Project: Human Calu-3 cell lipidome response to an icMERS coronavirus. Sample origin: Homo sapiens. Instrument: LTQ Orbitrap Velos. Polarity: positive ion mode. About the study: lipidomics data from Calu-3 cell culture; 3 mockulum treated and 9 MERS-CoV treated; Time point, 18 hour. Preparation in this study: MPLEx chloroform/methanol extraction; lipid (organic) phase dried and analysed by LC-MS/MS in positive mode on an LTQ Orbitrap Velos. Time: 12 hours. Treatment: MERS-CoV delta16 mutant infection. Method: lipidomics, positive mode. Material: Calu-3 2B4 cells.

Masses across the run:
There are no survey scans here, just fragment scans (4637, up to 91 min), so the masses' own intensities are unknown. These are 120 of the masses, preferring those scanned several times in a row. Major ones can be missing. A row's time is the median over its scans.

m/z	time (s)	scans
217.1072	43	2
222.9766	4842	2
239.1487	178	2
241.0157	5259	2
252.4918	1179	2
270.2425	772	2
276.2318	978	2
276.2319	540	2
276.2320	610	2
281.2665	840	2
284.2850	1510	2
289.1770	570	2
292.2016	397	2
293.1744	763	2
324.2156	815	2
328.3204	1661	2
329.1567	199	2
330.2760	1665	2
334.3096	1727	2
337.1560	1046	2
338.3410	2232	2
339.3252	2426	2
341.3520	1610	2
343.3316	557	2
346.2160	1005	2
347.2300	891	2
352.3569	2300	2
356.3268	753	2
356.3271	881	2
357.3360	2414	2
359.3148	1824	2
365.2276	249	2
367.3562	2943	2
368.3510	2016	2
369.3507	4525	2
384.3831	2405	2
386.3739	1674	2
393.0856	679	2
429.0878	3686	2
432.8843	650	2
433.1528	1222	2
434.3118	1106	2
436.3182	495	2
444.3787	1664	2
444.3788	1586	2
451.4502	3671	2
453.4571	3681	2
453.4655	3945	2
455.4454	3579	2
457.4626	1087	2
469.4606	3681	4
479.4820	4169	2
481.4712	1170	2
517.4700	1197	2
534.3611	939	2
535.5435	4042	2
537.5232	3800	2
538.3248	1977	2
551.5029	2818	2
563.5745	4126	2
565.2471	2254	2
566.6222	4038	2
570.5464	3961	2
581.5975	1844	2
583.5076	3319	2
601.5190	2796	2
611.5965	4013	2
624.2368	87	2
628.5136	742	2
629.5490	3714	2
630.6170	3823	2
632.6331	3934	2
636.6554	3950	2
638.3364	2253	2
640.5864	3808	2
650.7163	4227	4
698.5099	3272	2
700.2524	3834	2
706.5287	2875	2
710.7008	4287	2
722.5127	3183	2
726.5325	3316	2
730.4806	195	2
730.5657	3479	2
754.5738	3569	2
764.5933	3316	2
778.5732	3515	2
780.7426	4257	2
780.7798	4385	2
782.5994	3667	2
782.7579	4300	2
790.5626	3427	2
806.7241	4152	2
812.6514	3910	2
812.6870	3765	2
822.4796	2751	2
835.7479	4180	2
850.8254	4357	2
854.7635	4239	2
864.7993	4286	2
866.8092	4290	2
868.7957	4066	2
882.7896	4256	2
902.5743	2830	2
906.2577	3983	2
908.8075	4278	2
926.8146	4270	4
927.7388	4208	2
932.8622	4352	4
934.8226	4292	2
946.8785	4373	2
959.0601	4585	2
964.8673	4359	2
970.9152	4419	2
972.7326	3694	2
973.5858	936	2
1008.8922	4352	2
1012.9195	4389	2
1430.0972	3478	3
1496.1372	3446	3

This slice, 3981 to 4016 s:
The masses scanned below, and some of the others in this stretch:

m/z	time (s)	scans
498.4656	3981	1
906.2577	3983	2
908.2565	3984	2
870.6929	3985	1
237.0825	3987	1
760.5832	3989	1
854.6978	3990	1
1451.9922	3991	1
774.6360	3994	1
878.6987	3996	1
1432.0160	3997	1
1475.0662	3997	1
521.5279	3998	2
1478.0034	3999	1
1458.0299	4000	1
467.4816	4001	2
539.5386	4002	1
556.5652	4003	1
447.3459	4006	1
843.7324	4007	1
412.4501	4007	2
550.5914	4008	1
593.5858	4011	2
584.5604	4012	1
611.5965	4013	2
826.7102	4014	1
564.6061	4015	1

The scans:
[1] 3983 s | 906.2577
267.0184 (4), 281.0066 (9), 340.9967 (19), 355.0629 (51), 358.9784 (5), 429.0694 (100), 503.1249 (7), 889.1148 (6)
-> Likely siloxane background ion. This scan alone may not settle the call. (p = 0.93)

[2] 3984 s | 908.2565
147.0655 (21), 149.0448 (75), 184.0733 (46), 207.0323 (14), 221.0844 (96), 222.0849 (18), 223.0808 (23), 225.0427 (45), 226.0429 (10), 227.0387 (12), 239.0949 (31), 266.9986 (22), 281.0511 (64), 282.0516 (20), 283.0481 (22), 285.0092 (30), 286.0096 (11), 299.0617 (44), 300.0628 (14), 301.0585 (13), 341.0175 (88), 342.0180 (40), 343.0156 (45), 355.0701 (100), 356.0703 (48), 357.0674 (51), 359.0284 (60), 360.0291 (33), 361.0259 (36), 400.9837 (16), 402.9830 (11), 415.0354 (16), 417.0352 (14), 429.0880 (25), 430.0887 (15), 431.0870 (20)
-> Fragments with one fitting formula: 149.0448 C5H9O5+, 147.0655 C6H11O4+. No formula scored well. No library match.

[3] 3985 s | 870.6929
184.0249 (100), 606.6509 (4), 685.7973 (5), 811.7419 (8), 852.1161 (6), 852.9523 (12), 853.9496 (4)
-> Tentatively the lipid PC 42:2 (C50H97NO8P, [M]+). (p = 0.58).
Annotated peaks: m/z 184.0249 C7H6NO5+

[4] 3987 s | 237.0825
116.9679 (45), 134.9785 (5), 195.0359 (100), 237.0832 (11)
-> Likely inorganic or metal-containing ion. (p = 0.93)

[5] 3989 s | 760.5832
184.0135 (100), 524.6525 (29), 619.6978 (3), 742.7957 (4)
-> Ion formula probably C42H83NO8P+. (p = 0.86)

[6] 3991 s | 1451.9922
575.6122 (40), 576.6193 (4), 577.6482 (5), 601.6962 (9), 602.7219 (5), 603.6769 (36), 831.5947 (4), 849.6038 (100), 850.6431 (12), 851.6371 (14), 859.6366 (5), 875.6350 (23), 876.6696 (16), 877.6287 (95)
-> Ion formula probably C79H146NaO17P2+. This scan alone may not settle the call. Much of the strong signal is not assigned to this ion.

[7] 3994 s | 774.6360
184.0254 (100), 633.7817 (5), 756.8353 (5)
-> Ion formula probably C44H89NO7P+. This scan alone may not settle the call.

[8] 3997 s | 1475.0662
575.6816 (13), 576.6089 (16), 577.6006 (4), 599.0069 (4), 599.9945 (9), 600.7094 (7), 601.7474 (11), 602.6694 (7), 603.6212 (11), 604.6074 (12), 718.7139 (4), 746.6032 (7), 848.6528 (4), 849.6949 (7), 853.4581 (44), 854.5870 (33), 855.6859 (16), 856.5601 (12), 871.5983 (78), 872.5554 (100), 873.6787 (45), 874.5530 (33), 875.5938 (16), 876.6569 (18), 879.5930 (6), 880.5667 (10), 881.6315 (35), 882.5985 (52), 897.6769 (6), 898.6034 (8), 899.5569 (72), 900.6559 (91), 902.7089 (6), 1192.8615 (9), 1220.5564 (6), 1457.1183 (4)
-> Ion formula probably C81H154NO17P2+. Much of the strong signal is not assigned to this ion.

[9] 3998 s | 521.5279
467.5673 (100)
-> Ion formula probably C35H69O2+. This ion alone may not settle the call. Much of the strong signal is not assigned to this ion.

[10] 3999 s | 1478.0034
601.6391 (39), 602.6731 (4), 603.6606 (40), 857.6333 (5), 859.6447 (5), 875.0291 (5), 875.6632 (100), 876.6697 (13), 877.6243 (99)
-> Ion formula probably C81H148NaO17P2+. This scan alone may not settle the call. Much of the strong signal is not assigned to this ion.

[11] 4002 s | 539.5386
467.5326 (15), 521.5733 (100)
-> Ion formula C35H71O3+; adduct and structure open. This scan alone may not settle the call. Much of the strong signal is not assigned to this ion.

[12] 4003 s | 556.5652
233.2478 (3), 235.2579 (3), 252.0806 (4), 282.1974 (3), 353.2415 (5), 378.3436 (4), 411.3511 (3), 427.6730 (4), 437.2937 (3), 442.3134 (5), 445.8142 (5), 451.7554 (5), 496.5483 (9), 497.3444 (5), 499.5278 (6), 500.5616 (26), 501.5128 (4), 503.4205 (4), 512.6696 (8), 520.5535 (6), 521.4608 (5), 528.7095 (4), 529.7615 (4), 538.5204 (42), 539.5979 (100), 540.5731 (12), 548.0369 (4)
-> Ion formula probably C35H74NO3+.

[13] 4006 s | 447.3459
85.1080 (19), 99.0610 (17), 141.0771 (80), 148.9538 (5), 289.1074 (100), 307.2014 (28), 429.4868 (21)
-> Ion formula probably C28H47O4+. This scan alone may not settle the call. Much of the strong signal is not assigned to this ion.

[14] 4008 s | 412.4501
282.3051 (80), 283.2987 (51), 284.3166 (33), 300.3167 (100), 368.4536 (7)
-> Ion formula C27H58NO+; adduct and structure open. This scan alone may not settle the call. Much of the strong signal is not assigned to this ion.

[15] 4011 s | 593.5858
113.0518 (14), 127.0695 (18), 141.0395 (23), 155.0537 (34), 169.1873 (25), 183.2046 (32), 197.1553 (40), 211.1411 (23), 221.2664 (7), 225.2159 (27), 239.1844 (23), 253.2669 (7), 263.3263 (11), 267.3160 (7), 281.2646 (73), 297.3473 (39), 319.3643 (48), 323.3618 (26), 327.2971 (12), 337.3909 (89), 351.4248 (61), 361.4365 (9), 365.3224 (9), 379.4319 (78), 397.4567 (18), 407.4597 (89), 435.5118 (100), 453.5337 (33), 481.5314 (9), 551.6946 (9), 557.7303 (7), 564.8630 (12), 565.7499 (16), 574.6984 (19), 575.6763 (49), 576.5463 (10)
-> Ion formula probably C39H77O3+. This scan alone may not settle the call.

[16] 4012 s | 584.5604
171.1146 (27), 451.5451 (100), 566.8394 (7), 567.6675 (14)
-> Ion formula probably C36H74NO4+. This scan alone may not settle the call.

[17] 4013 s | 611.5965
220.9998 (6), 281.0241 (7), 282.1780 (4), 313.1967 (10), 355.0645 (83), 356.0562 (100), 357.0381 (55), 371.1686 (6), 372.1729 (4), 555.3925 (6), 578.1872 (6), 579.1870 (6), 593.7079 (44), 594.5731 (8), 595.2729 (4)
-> Ion formula C39H79O4+; adduct and structure open. This scan alone may not settle the call. Much of the strong signal is not assigned to this ion.

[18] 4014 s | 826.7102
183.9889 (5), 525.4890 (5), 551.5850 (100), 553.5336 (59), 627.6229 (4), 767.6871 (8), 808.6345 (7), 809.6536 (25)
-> Ion formula C49H96NO8+; adduct and structure open. This scan alone may not settle the call.

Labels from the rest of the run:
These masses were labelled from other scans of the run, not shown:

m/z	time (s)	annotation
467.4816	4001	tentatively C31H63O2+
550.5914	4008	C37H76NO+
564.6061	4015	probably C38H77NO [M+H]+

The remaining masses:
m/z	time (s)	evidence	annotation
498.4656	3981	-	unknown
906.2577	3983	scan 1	probably a siloxane background ion
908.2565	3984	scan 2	unknown
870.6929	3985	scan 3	tentatively PC 42:2, C50H97NO8P [M]+
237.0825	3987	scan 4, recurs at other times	probably an inorganic or metal-containing ion (perhaps background, or a peak's tail)
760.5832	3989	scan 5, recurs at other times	tentatively C42H83NO8P+ (perhaps background, or a peak's tail)
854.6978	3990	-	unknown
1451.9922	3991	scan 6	tentatively C79H146NaO17P2+ (the spectrum may be mixed)
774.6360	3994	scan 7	tentatively C44H89NO7P+
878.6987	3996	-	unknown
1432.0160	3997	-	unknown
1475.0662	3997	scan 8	tentatively C81H154NO17P2+ (the spectrum may be mixed)
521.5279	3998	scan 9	tentatively C35H69O2+ (the spectrum may be mixed)
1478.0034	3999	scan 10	tentatively C81H148NaO17P2+ (the spectrum may be mixed)
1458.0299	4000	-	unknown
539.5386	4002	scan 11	probably C35H71O3+ (the spectrum may be mixed)
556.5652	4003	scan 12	tentatively C35H74NO3+
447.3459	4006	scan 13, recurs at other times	tentatively C28H47O4+ (the spectrum may be mixed) (perhaps background, or a peak's tail)
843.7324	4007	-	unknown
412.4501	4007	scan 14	probably C27H58NO+ (the spectrum may be mixed)
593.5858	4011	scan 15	tentatively C39H77O3+
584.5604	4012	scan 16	tentatively C36H74NO4+
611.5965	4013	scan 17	probably C39H79O4+ (the spectrum may be mixed)
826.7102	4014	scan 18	probably C49H96NO8+